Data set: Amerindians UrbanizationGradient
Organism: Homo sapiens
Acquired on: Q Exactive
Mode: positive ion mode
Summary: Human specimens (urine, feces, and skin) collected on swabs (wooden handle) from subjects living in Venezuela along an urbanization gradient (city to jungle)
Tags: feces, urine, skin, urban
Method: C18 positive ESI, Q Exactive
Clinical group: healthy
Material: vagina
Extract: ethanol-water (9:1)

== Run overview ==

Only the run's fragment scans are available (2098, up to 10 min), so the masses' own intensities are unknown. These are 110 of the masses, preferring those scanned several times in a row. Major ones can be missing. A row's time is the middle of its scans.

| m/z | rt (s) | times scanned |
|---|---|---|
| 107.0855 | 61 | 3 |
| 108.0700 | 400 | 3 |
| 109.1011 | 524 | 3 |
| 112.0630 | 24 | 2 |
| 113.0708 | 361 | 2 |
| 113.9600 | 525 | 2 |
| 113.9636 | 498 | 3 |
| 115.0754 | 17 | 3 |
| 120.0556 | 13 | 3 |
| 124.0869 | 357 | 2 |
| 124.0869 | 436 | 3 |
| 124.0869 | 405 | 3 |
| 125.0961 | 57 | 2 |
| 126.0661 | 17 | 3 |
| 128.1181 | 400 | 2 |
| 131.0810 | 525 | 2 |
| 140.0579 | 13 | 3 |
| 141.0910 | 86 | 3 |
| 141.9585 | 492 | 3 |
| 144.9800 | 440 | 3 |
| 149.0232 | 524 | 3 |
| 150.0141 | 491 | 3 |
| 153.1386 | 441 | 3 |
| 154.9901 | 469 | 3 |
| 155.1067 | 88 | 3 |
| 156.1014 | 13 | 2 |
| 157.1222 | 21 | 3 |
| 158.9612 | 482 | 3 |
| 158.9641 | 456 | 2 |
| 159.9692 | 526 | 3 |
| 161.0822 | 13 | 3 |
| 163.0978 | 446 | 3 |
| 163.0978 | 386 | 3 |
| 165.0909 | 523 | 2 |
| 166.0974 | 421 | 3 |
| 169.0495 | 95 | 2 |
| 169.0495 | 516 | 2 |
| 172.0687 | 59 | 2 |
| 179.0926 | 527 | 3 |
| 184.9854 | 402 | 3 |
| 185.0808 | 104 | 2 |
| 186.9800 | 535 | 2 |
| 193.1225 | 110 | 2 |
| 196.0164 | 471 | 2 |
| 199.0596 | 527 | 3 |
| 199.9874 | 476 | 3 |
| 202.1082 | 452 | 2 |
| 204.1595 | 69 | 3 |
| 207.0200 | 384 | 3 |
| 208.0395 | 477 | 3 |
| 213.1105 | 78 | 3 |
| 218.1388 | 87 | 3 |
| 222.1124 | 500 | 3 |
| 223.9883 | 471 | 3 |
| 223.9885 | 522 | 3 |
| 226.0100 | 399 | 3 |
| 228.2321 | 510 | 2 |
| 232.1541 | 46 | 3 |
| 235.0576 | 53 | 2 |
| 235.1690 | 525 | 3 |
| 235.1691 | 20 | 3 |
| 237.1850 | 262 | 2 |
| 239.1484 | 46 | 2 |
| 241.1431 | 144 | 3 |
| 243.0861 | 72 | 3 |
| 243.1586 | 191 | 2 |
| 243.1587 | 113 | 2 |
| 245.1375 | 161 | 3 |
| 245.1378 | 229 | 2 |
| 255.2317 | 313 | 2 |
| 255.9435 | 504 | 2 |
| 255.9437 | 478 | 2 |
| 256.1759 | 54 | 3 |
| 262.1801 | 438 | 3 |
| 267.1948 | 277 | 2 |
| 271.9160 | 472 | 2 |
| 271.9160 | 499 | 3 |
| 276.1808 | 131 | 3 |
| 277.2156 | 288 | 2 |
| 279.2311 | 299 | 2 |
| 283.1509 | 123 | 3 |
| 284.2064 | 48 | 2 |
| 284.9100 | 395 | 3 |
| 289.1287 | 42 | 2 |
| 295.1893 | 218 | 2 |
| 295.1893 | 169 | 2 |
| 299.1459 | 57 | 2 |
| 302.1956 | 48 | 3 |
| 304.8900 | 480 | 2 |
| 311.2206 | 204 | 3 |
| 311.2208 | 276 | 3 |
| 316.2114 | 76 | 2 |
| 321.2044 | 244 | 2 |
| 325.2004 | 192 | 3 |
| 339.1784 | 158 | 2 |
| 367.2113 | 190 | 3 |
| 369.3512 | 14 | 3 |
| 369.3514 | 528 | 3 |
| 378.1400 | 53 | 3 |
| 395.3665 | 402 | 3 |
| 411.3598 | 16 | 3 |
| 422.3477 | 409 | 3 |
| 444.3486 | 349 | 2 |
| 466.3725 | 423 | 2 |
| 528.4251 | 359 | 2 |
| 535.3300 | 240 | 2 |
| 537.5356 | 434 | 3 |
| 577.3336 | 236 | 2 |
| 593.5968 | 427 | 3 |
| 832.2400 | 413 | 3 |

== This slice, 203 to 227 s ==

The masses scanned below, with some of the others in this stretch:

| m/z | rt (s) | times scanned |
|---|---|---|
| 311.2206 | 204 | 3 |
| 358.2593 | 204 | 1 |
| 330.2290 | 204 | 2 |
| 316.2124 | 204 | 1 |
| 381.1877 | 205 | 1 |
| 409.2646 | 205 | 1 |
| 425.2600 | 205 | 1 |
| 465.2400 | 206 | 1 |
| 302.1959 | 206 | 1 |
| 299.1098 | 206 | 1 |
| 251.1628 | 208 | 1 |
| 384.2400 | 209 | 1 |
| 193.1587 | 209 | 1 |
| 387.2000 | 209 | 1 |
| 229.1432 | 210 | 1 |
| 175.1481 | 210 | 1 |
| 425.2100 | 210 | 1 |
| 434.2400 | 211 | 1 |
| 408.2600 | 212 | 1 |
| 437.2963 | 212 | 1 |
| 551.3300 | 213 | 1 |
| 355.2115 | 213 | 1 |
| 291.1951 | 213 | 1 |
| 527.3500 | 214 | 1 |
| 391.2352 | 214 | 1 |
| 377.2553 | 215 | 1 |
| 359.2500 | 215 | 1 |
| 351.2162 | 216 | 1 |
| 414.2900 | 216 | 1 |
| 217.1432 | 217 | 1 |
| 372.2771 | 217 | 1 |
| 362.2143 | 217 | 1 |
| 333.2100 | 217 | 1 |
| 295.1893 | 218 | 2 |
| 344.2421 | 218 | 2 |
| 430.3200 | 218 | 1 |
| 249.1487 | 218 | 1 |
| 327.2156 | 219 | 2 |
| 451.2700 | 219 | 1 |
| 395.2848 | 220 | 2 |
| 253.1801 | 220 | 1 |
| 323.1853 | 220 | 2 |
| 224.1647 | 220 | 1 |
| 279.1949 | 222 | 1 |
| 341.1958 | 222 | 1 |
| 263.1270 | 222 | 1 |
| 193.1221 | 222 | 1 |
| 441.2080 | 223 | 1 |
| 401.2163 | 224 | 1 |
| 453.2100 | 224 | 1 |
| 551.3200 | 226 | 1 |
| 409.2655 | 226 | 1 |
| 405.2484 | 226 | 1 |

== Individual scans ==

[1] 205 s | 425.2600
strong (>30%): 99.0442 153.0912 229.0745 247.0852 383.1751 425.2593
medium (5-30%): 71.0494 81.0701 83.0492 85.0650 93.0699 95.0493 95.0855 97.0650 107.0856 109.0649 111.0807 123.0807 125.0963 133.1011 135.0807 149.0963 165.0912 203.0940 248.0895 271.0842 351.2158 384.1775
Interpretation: Small ions: 149.0963 C10H13O+, 111.0807 C7H11O+, 107.0856 C8H11+, 97.0650 C6H9O+, 95.0855 C7H11+, 93.0699 C7H9+, 85.0650 C5H9O+, 81.0701 C6H9+, 71.0494 C4H7O+.

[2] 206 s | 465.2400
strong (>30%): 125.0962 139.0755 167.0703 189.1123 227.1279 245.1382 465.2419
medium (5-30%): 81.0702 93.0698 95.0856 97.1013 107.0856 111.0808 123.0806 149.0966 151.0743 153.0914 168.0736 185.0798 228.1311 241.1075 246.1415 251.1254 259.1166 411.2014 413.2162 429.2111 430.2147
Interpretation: Small ions: 149.0966 C10H13O+, 111.0808 C7H11O+, 107.0856 C8H11+, 97.1013 C7H13+, 95.0856 C7H11+, 93.0698 C7H9+, 81.0702 C6H9+.

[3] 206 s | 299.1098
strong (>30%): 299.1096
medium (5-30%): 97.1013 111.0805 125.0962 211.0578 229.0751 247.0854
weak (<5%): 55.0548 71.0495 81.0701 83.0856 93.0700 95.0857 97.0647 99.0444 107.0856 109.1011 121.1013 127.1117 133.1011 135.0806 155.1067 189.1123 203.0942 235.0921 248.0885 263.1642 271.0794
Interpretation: Best ion formula, uncertain: C12H20NaO7+.
Peak assignments: 55.0548: C4H7+; 71.0495: C4H7O+; 81.0701: C6H9+; 83.0856: C6H11+; 93.0700: C7H9+; 95.0857: C7H11+; 97.0647: C6H9O+; 97.1013: C7H13+; 99.0444: C5H7O2+; 107.0856: C8H11+ (loss of C4H9NaO7); 109.1011: C8H13+ (loss of C4H7NaO7); 111.0805: C7H11O+ (loss of C5H9NaO6); 127.1117: C8H15O+ (loss of C4H5NaO6); 155.1067: C9H15O2+ (loss of C3H5NaO5); 189.1123: C9H17O4+ (loss of C3H3NaO3); 211.0578: C8H12NaO5+ (loss of C4H8O2); 271.0794: C10H16NaO7+ (loss of C2H4); 299.1096: precursor

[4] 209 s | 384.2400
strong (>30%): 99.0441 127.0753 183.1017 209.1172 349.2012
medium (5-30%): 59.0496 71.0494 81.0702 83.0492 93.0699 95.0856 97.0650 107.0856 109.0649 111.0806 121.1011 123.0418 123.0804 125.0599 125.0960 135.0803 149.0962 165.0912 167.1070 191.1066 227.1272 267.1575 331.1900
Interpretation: Ion C20H34NO6+, likely [M+NH4]+ of C20H30O6; structure open.
Peak assignments: 59.0496: C3H7O+; 71.0494: C4H7O+; 81.0702: C6H9+; 83.0492: C5H7O+; 93.0699: C7H9+; 95.0856: C7H11+; 97.0650: C6H9O+; 99.0441: C5H7O2+; 107.0856: C8H11+; 109.0649: C7H9O+; 111.0806: C7H11O+; 125.0599: C7H9O2+; 127.0753: C7H11O2+; 149.0962: C10H13O+; 165.0912: C10H13O2+; 167.1070: C10H15O2+; 183.1017: C10H15O3+; 191.1066: C12H15O2+ (loss of C8H19NO4); 209.1172: C12H17O3+ (loss of C8H17NO3); 227.1272: C12H19O4+ (loss of C8H15NO2); 331.1900: C20H27O4+ (loss of 2 H2O + NH3); 349.2012: C20H29O5+ (loss of H2O + NH3)

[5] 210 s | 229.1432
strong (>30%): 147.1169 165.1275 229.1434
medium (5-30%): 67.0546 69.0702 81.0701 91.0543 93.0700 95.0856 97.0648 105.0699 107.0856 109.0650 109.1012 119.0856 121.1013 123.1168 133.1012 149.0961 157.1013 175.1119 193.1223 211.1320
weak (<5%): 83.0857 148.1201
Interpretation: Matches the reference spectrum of FA 12:2;O2: C12H20O4, ion [M+H]+. The places of the oxygens and of any double bond are not determined.
Peak assignments: 67.0546: C5H7+ (loss of C7H14O4); 69.0702: C5H9+ (loss of C7H12O4); 81.0701: C6H9+ (loss of C6H12O4); 83.0857: C6H11+ (loss of C6H10O4); 91.0543: C7H7+; 93.0700: C7H9+ (loss of C5H12O4); 95.0856: C7H11+ (loss of C5H10O4); 97.0648: C6H9O+ (loss of C6H12O3); 105.0699: C8H9+; 107.0856: C8H11+ (loss of C4H10O4); 109.0650: C7H9O+ (loss of C5H12O3); 109.1012: C8H13+ (loss of C4H8O4); 119.0856: C9H11+; 123.1168: C9H15+ (loss of C3H6O4); 147.1169: C11H15+; 157.1013: C12H13+; 165.1275: C11H17O+ (loss of CH2O2 + H2O); 175.1119: C12H15O+ (loss of 3 H2O); 193.1223: C12H17O2+ (loss of 2 H2O); 229.1434: precursor

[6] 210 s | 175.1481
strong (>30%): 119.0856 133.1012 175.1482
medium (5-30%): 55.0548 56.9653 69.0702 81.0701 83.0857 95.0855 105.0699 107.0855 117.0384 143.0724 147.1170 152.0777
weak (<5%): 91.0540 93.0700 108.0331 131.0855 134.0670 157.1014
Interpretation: Composition C13H19+; not identified further.
Peak assignments: 55.0548: C4H7+ (loss of C9H12); 69.0702: C5H9+ (loss of C8H10); 81.0701: C6H9+ (loss of C7H10); 83.0857: C6H11+ (loss of C7H8); 91.0540: C7H7+ (loss of C6H12); 93.0700: C7H9+ (loss of C6H10); 95.0855: C7H11+ (loss of C6H8); 105.0699: C8H9+ (loss of C5H10); 107.0855: C8H11+ (loss of C5H8); 119.0856: C9H11+ (loss of C4H8); 131.0855: C10H11+ (loss of C3H8); 147.1170: C11H15+ (loss of C2H4); 175.1482: precursor

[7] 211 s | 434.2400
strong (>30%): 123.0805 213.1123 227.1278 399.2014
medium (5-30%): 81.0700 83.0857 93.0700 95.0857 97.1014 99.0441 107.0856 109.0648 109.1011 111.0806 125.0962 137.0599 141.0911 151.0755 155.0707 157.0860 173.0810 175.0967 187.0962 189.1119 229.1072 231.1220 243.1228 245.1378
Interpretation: Ion C20H36NO9+, likely [M+NH4]+ of C20H32O9; structure open.
Peak assignments: 81.0700: C6H9+; 83.0857: C6H11+; 93.0700: C7H9+; 95.0857: C7H11+; 97.1014: C7H13+; 99.0441: C5H7O2+; 107.0856: C8H11+; 109.0648: C7H9O+; 109.1011: C8H13+; 111.0806: C7H11O+; 137.0599: C8H9O2+; 141.0911: C8H13O2+; 151.0755: C9H11O2+; 155.0707: C8H11O3+; 157.0860: C8H13O3+; 173.0810: C8H13O4+; 175.0967: C8H15O4+; 187.0962: C9H15O4+; 189.1119: C9H17O4+; 213.1123: C11H17O4+; 227.1278: C12H19O4+; 229.1072: C11H17O5+; 231.1220: C11H19O5+; 243.1228: C12H19O5+ (loss of C8H17NO4); 245.1378: C12H21O5+ (loss of C8H15NO4); 399.2014: C20H31O8+ (loss of H2O + NH3)

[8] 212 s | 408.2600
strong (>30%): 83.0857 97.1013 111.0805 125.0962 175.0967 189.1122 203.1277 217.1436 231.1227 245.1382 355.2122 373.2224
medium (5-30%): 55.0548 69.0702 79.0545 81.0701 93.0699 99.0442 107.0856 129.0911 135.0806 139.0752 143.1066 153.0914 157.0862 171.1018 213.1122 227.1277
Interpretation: Ion C19H38NO8+, likely [M+NH4]+ of C19H34O8; structure open.
Peak assignments: 55.0548: C4H7+; 69.0702: C5H9+; 79.0545: C6H7+; 81.0701: C6H9+; 83.0857: C6H11+; 93.0699: C7H9+; 97.1013: C7H13+; 99.0442: C5H7O2+; 107.0856: C8H11+; 111.0805: C7H11O+; 129.0911: C7H13O2+; 139.0752: C8H11O2+; 143.1066: C8H15O2+; 153.0914: C9H13O2+; 157.0862: C8H13O3+; 171.1018: C9H15O3+; 175.0967: C8H15O4+; 189.1122: C9H17O4+; 203.1277: C10H19O4+; 213.1122: C11H17O4+; 217.1436: C11H21O4+ (loss of C8H17NO4); 231.1227: C11H19O5+ (loss of C8H19NO3); 245.1382: C12H21O5+ (loss of C7H17NO3); 355.2122: C19H31O6+ (loss of 2 H2O + NH3); 373.2224: C19H33O7+ (loss of H2O + NH3)

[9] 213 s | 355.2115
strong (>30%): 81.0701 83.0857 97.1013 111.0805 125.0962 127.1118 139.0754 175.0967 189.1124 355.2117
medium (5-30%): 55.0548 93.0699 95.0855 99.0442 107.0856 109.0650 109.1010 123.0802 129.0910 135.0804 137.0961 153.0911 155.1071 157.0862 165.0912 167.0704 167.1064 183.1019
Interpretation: Comes out with scan 8, and the two masses fit one molecule, C19H34O8, as [M+NH4]+ there and [M+H-2H2O]+ here. The ion is then C19H31O6+.
Peak assignments: 55.0548: C4H7+; 81.0701: C6H9+; 83.0857: C6H11+; 93.0699: C7H9+; 95.0855: C7H11+; 97.1013: C7H13+; 99.0442: C5H7O2+; 107.0856: C8H11+; 109.0650: C7H9O+; 109.1010: C8H13+; 111.0805: C7H11O+; 127.1118: C8H15O+; 129.0910: C7H13O2+; 137.0961: C9H13O+; 139.0754: C8H11O2+; 153.0911: C9H13O2+; 155.1071: C9H15O2+; 157.0862: C8H13O3+ (loss of C11H18O3); 165.0912: C10H13O2+ (loss of C9H18O4); 167.0704: C9H11O3+ (loss of C10H20O3); 167.1064: C10H15O2+ (loss of C9H16O4); 175.0967: C8H15O4+ (loss of C11H16O2); 183.1019: C10H15O3+ (loss of C9H16O3); 189.1124: C9H17O4+ (loss of C10H14O2); 355.2117: precursor

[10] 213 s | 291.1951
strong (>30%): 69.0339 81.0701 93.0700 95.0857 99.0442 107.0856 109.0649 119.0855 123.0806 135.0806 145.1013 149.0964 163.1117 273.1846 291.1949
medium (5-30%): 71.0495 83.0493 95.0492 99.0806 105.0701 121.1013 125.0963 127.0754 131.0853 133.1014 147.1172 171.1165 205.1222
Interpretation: Composition C18H27O3+; not identified further.
Peak assignments: 69.0339: C4H5O+; 71.0495: C4H7O+; 81.0701: C6H9+; 83.0493: C5H7O+; 93.0700: C7H9+ (loss of C11H18O3); 95.0492: C6H7O+ (loss of C12H20O2); 95.0857: C7H11+ (loss of C11H16O3); 99.0442: C5H7O2+ (loss of C13H20O); 99.0806: C6H11O+ (loss of C12H16O2); 105.0701: C8H9+ (loss of C10H18O3); 107.0856: C8H11+ (loss of C10H16O3); 109.0649: C7H9O+ (loss of C11H18O2); 119.0855: C9H11+ (loss of C9H16O3); 127.0754: C7H11O2+ (loss of C11H16O); 131.0853: C10H11+ (loss of C8H16O3); 145.1013: C11H13+ (loss of C7H14O3); 147.1172: C11H15+ (loss of C7H12O3); 149.0964: C10H13O+ (loss of C8H14O2); 163.1117: C11H15O+ (loss of C7H12O2); 171.1165: C13H15+ (loss of C5H12O3); 205.1222: C13H17O2+ (loss of C5H10O); 273.1846: C18H25O2+ (loss of H2O); 291.1949: precursor

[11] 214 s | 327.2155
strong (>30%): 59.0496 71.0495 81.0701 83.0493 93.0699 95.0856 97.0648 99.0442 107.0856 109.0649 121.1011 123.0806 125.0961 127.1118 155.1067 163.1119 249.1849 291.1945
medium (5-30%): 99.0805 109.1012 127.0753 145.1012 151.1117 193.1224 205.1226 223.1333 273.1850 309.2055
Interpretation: Formula only (level 4): ion C18H31O5+; adduct uncertain.
Peak assignments: 59.0496: C3H7O+; 71.0495: C4H7O+; 81.0701: C6H9+; 83.0493: C5H7O+; 93.0699: C7H9+; 95.0856: C7H11+; 97.0648: C6H9O+; 99.0442: C5H7O2+; 99.0805: C6H11O+; 107.0856: C8H11+; 109.0649: C7H9O+; 109.1012: C8H13+; 127.0753: C7H11O2+; 127.1118: C8H15O+; 145.1012: C11H13+; 151.1117: C10H15O+ (loss of C8H16O4); 155.1067: C9H15O2+ (loss of C9H16O3); 163.1119: C11H15O+ (loss of C7H16O4); 193.1224: C12H17O2+ (loss of C6H14O3); 223.1333: C13H19O3+ (loss of C5H12O2); 249.1849: C16H25O2+ (loss of C2H6O3); 273.1850: C18H25O2+ (loss of 3 H2O); 291.1945: C18H27O3+ (loss of 2 H2O); 309.2055: C18H29O4+ (loss of H2O)

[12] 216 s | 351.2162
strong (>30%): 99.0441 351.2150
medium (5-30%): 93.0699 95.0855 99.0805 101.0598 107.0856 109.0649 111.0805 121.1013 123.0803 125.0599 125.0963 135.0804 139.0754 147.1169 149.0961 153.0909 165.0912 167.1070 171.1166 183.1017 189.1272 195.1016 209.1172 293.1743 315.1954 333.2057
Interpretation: Composition C20H31O5+; not identified further.
Peak assignments: 93.0699: C7H9+; 95.0855: C7H11+; 99.0441: C5H7O2+; 99.0805: C6H11O+; 101.0598: C5H9O2+; 107.0856: C8H11+; 109.0649: C7H9O+; 111.0805: C7H11O+; 125.0599: C7H9O2+; 139.0754: C8H11O2+; 147.1169: C11H15+; 149.0961: C10H13O+; 153.0909: C9H13O2+ (loss of C11H18O3); 165.0912: C10H13O2+ (loss of C10H18O3); 167.1070: C10H15O2+ (loss of C10H16O3); 171.1166: C13H15+ (loss of C7H16O5); 183.1017: C10H15O3+ (loss of C10H16O2); 189.1272: C13H17O+ (loss of C7H14O4); 195.1016: C11H15O3+ (loss of C9H16O2); 209.1172: C12H17O3+ (loss of C8H14O2); 293.1743: C17H25O4+ (loss of C3H6O); 315.1954: C20H27O3+ (loss of 2 H2O); 333.2057: C20H29O4+ (loss of H2O); 351.2150: precursor

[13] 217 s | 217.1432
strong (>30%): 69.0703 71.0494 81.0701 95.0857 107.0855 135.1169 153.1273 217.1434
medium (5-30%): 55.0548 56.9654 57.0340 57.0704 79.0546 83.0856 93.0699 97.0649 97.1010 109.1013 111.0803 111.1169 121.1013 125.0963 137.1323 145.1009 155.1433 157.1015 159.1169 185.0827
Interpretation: Composition C11H21O4+; not identified further.
Peak assignments: 55.0548: C4H7+ (loss of C7H14O4); 57.0340: C3H5O+ (loss of C8H16O3); 57.0704: C4H9+ (loss of C7H12O4); 69.0703: C5H9+ (loss of C6H12O4); 71.0494: C4H7O+ (loss of C7H14O3); 79.0546: C6H7+; 81.0701: C6H9+ (loss of C5H12O4); 83.0856: C6H11+ (loss of C5H10O4); 93.0699: C7H9+; 95.0857: C7H11+ (loss of C4H10O4); 97.0649: C6H9O+ (loss of C5H12O3); 97.1010: C7H13+ (loss of C4H8O4); 107.0855: C8H11+; 109.1013: C8H13+ (loss of C3H8O4); 111.0803: C7H11O+ (loss of C4H10O3); 111.1169: C8H15+ (loss of C3H6O4); 135.1169: C10H15+; 137.1323: C10H17+ (loss of CH4O4); 145.1009: C11H13+; 153.1273: C10H17O+ (loss of CH2O2 + H2O); 155.1433: C10H19O+ (loss of CH2O3); 217.1434: precursor

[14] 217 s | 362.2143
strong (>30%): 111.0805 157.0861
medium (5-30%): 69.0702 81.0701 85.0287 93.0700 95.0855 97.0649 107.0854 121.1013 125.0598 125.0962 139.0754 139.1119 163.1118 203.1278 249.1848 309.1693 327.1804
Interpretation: Ion C17H32NO7+, likely [M+NH4]+ of C17H28O7; structure open.
Peak assignments: 69.0702: C5H9+; 81.0701: C6H9+; 85.0287: C4H5O2+; 93.0700: C7H9+; 95.0855: C7H11+; 97.0649: C6H9O+; 107.0854: C8H11+; 111.0805: C7H11O+; 125.0598: C7H9O2+; 139.0754: C8H11O2+; 139.1119: C9H15O+; 157.0861: C8H13O3+; 163.1118: C11H15O+; 203.1278: C10H19O4+ (loss of C7H13NO3); 249.1848: C16H25O2+; 309.1693: C17H25O5+ (loss of 2 H2O + NH3); 327.1804: C17H27O6+ (loss of H2O + NH3)
Structure candidates for C17H28O7 [M+NH4]+, most likely first: Monic acid A, CC(=CC(=O)O)CC1OCC(CC2OC2C(C)C(C)O)C(O)C1O: 0.28; not listed: 0.72

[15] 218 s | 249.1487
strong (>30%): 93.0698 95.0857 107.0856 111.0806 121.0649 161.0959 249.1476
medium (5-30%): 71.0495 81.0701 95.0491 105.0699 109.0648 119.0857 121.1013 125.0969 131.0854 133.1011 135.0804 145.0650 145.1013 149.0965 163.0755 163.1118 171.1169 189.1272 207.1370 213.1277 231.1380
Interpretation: Composition C15H21O3+; not identified further.
Peak assignments: 71.0495: C4H7O+ (loss of C11H14O2); 81.0701: C6H9+ (loss of C9H12O3); 93.0698: C7H9+ (loss of C8H12O3); 95.0491: C6H7O+ (loss of C9H14O2); 95.0857: C7H11+ (loss of C8H10O3); 105.0699: C8H9+ (loss of C7H12O3); 107.0856: C8H11+ (loss of C7H10O3); 109.0648: C7H9O+ (loss of C8H12O2); 111.0806: C7H11O+ (loss of C8H10O2); 119.0857: C9H11+ (loss of C6H10O3); 121.0649: C8H9O+ (loss of C7H12O2); 131.0854: C10H11+ (loss of C5H10O3); 145.0650: C10H9O+ (loss of C5H12O2); 145.1013: C11H13+ (loss of C4H8O3); 149.0965: C10H13O+ (loss of C5H8O2); 161.0959: C11H13O+ (loss of C4H8O2); 163.0755: C10H11O2+ (loss of C5H10O); 163.1118: C11H15O+ (loss of C4H6O2); 171.1169: C13H15+ (loss of C2H6O3); 189.1272: C13H17O+ (loss of C2H4O2); 207.1370: C13H19O2+ (loss of C2H2O); 213.1277: C15H17O+ (loss of 2 H2O); 231.1380: C15H19O2+ (loss of H2O); 249.1476: precursor

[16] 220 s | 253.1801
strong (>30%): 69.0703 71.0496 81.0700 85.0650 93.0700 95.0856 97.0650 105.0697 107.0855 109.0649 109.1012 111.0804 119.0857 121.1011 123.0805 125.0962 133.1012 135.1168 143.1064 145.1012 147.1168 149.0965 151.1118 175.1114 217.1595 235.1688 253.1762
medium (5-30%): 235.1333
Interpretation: Ion C15H25O3+, likely [M+H]+ of C15H24O3; structure open.
Peak assignments: 69.0703: C5H9+ (loss of C10H16O3); 71.0496: C4H7O+ (loss of C11H18O2); 81.0700: C6H9+ (loss of C9H16O3); 85.0650: C5H9O+ (loss of C10H16O2); 93.0700: C7H9+ (loss of C8H16O3); 95.0856: C7H11+ (loss of C8H14O3); 97.0650: C6H9O+ (loss of C9H16O2); 105.0697: C8H9+ (loss of C7H16O3); 107.0855: C8H11+ (loss of C7H14O3); 109.0649: C7H9O+ (loss of C8H16O2); 109.1012: C8H13+ (loss of C7H12O3); 111.0804: C7H11O+ (loss of C8H14O2); 119.0857: C9H11+ (loss of C6H14O3); 135.1168: C10H15+ (loss of C5H10O3); 143.1064: C8H15O2+ (loss of C7H10O); 147.1168: C11H15+ (loss of C4H10O3); 149.0965: C10H13O+ (loss of C5H12O2); 151.1118: C10H15O+ (loss of C5H10O2); 175.1114: C12H15O+; 217.1595: C15H21O+ (loss of 2 H2O); 235.1688: C15H23O2+ (loss of H2O)

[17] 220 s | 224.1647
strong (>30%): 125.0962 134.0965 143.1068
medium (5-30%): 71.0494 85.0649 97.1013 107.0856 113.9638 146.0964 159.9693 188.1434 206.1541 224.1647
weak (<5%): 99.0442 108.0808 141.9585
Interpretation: Composition C13H22NO2+; not identified further.
Peak assignments: 71.0494: C4H7O+ (loss of C9H15NO); 85.0649: C5H9O+ (loss of C8H13NO); 97.1013: C7H13+ (loss of C6H9NO2); 99.0442: C5H7O2+ (loss of C8H15N); 107.0856: C8H11+ (loss of C5H11NO2); 108.0808: C7H10N+ (loss of C6H12O2); 134.0965: C9H12N+ (loss of C4H10O2); 143.1068: C8H15O2+ (loss of C5H7N); 146.0964: C10H12N+; 188.1434: C13H18N+ (loss of 2 H2O); 206.1541: C13H20NO+ (loss of H2O); 224.1647: precursor

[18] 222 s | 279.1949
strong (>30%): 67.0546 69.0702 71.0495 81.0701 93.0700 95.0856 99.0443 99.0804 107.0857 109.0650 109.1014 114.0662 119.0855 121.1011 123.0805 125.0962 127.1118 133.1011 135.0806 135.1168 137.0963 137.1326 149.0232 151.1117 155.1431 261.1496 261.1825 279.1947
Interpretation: Composition C17H27O3+; not identified further.
Peak assignments: 67.0546: C5H7+; 69.0702: C5H9+; 71.0495: C4H7O+; 81.0701: C6H9+ (loss of C11H18O3); 93.0700: C7H9+ (loss of C10H18O3); 95.0856: C7H11+ (loss of C10H16O3); 99.0443: C5H7O2+ (loss of C12H20O); 99.0804: C6H11O+ (loss of C11H16O2); 107.0857: C8H11+ (loss of C9H16O3); 109.0650: C7H9O+ (loss of C10H18O2); 109.1014: C8H13+ (loss of C9H14O3); 119.0855: C9H11+ (loss of C8H16O3); 127.1118: C8H15O+ (loss of C9H12O2); 135.1168: C10H15+ (loss of C7H12O3); 137.0963: C9H13O+ (loss of C8H14O2); 137.1326: C10H17+ (loss of C7H10O3); 151.1117: C10H15O+ (loss of C7H12O2); 155.1431: C10H19O+ (loss of C7H8O2); 279.1947: precursor

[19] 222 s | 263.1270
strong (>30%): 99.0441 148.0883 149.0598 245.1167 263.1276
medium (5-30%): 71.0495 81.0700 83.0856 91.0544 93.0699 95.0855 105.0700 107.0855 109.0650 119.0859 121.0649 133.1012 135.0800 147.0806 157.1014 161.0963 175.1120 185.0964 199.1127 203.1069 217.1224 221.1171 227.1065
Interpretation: Composition C15H19O4+; not identified further.
Peak assignments: 71.0495: C4H7O+ (loss of C11H12O3); 81.0700: C6H9+ (loss of C9H10O4); 83.0856: C6H11+ (loss of C9H8O4); 91.0544: C7H7+ (loss of C8H12O4); 93.0699: C7H9+ (loss of C8H10O4); 95.0855: C7H11+ (loss of C8H8O4); 99.0441: C5H7O2+ (loss of C10H12O2); 105.0700: C8H9+ (loss of C7H10O4); 107.0855: C8H11+ (loss of C7H8O4); 109.0650: C7H9O+ (loss of C8H10O3); 119.0859: C9H11+ (loss of C6H8O4); 121.0649: C8H9O+ (loss of C7H10O3); 147.0806: C10H11O+ (loss of C5H8O3); 148.0883: C10H12O+•; 149.0598: C9H9O2+ (loss of C6H10O2); 157.1014: C12H13+ (loss of C3H6O4); 161.0963: C11H13O+ (loss of C4H6O3); 175.1120: C12H15O+ (loss of C3H4O3); 185.0964: C13H13O+ (loss of C2H6O3); 199.1127: C14H15O+ (loss of CH2O2 + H2O); 203.1069: C13H15O2+ (loss of C2H4O2); 217.1224: C14H17O2+ (loss of CH2O2); 221.1171: C13H17O3+ (loss of C2H2O); 227.1065: C15H15O2+ (loss of 2 H2O); 245.1167: C15H17O3+ (loss of H2O); 263.1276: precursor

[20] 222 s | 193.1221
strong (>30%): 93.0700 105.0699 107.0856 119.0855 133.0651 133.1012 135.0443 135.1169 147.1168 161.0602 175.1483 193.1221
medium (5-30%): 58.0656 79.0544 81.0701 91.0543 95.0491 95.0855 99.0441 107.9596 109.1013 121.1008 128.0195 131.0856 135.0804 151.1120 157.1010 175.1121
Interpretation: Composition C12H17O2+; not identified further.
Peak assignments: 79.0544: C6H7+ (loss of C6H10O2); 81.0701: C6H9+ (loss of C6H8O2); 91.0543: C7H7+ (loss of C5H10O2); 93.0700: C7H9+ (loss of C5H8O2); 95.0491: C6H7O+ (loss of C6H10O); 95.0855: C7H11+ (loss of C5H6O2); 99.0441: C5H7O2+ (loss of C7H10); 105.0699: C8H9+ (loss of C4H8O2); 107.0856: C8H11+ (loss of C4H6O2); 109.1013: C8H13+ (loss of C4H4O2); 119.0855: C9H11+ (loss of C3H6O2); 131.0856: C10H11+ (loss of C2H6O2); 133.0651: C9H9O+ (loss of C3H8O); 135.0443: C8H7O2+ (loss of C4H10); 135.1169: C10H15+ (loss of C2H2O2); 147.1168: C11H15+ (loss of CH2O2); 151.1120: C10H15O+ (loss of C2H2O); 157.1010: C12H13+ (loss of 2 H2O); 175.1121: C12H15O+ (loss of H2O); 193.1221: precursor

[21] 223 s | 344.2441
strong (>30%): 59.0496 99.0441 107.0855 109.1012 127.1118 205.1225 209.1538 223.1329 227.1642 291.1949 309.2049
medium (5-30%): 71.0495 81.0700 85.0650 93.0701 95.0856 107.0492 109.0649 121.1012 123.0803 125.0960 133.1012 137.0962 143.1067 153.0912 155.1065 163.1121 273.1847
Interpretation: Ion C18H34NO5+, likely [M+NH4]+ of C18H30O5; structure open.
Peak assignments: 59.0496: C3H7O+; 71.0495: C4H7O+; 81.0700: C6H9+; 85.0650: C5H9O+; 93.0701: C7H9+; 95.0856: C7H11+; 99.0441: C5H7O2+; 107.0492: C7H7O+; 107.0855: C8H11+; 109.0649: C7H9O+; 109.1012: C8H13+; 127.1118: C8H15O+; 137.0962: C9H13O+; 143.1067: C8H15O2+; 153.0912: C9H13O2+ (loss of C9H21NO3); 155.1065: C9H15O2+ (loss of C9H19NO3); 163.1121: C11H15O+; 209.1538: C13H21O2+ (loss of C5H13NO3); 227.1642: C13H23O3+ (loss of C5H11NO2); 273.1847: C18H25O2+; 291.1949: C18H27O3+ (loss of 2 H2O + NH3); 309.2049: C18H29O4+ (loss of H2O + NH3)

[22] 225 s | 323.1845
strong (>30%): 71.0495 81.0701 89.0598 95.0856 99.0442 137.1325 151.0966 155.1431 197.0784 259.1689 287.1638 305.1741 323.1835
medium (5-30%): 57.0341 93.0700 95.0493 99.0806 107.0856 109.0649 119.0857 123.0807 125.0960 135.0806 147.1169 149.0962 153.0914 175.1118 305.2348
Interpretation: Best ion formula, uncertain: C18H27O5+.
Peak assignments: 57.0341: C3H5O+; 71.0495: C4H7O+; 81.0701: C6H9+; 93.0700: C7H9+; 95.0493: C6H7O+; 95.0856: C7H11+; 99.0442: C5H7O2+; 99.0806: C6H11O+; 107.0856: C8H11+; 109.0649: C7H9O+; 119.0857: C9H11+; 137.1325: C10H17+ (loss of C8H10O5); 147.1169: C11H15+ (loss of C7H12O5); 149.0962: C10H13O+ (loss of C8H14O4); 151.0966: C6H15O4+ (loss of C12H12O); 153.0914: C9H13O2+ (loss of C9H14O3); 155.1431: C10H19O+ (loss of C8H8O4); 175.1118: C12H15O+ (loss of C6H12O4); 259.1689: C17H23O2+ (loss of CH2O2 + H2O); 287.1638: C18H23O3+ (loss of 2 H2O); 305.1741: C18H25O4+ (loss of H2O); 323.1835: precursor

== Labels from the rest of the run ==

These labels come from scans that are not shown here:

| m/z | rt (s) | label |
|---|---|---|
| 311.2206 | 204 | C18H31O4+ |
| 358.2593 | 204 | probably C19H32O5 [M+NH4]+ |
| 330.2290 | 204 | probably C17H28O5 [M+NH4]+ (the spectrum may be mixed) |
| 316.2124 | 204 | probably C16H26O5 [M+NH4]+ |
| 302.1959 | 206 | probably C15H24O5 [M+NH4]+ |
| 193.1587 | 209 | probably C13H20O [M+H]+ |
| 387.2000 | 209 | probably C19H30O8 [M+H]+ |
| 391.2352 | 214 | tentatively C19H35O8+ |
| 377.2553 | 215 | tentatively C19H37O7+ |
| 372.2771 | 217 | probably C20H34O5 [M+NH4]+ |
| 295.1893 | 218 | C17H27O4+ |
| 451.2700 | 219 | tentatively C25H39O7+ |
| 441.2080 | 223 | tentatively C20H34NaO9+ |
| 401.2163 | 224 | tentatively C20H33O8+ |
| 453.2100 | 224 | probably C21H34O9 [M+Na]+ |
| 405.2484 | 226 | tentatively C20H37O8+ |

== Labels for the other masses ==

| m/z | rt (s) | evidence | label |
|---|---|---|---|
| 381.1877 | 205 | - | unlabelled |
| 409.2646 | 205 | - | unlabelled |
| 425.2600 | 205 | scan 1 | unlabelled |
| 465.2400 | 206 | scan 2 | unlabelled |
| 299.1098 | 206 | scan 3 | tentatively C12H20NaO7+ |
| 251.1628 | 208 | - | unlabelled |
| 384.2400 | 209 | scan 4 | probably C20H30O6 [M+NH4]+ |
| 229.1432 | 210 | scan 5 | putatively FA 12:2;O2, C12H20O4 [M+H]+ |
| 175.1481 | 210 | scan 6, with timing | probably [M+H-H2O]+ of the molecule that gives 193.1587 (C13H20O) |
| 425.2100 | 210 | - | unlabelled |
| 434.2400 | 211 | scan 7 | probably C20H32O9 [M+NH4]+ |
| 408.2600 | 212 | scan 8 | probably C19H34O8 [M+NH4]+ |
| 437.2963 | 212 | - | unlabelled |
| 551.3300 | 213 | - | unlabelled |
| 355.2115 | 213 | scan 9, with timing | probably [M+H-2H2O]+ of the molecule that gives 408.2600 (C19H34O8) |
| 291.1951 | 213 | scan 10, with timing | probably [M+H-2H2O]+ of the molecule that gives 344.2421 (C18H30O5) |
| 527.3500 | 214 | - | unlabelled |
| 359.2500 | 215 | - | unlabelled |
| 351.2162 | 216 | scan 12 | C20H31O5+ |
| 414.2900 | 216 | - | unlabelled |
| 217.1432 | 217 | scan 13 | C11H21O4+ |
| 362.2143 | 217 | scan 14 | probably C17H28O7 [M+NH4]+ |
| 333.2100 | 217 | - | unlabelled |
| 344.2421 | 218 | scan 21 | probably C18H30O5 [M+NH4]+ |
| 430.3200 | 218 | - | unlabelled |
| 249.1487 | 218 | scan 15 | C15H21O3+ |
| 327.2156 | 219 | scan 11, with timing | probably [M+H]+ of the molecule that gives 344.2421 (C18H30O5) |
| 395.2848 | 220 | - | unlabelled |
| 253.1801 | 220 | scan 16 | probably C15H24O3 [M+H]+ |
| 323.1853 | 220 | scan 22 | tentatively C18H27O5+ |
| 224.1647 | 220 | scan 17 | C13H22NO2+ |
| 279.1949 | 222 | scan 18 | C17H27O3+ |
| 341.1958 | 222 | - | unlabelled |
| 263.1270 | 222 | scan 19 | C15H19O4+ |
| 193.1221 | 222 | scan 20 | C12H17O2+ |
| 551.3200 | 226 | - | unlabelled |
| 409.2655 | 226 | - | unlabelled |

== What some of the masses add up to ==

- At 209 s, 2 masses probably come from one molecule, C13H20O: 193.1587 [M+H]+ and 175.1481 [M+H-H2O]+.
- At 212 s, 2 masses probably come from one molecule, C19H34O8: 408.2600 [M+NH4]+ and 355.2115 [M+H-2H2O]+.
- At 218 s, 3 masses probably come from one molecule, C18H30O5: 344.2421 [M+NH4]+, 327.2156 [M+H]+ and 291.1951 [M+H-2H2O]+.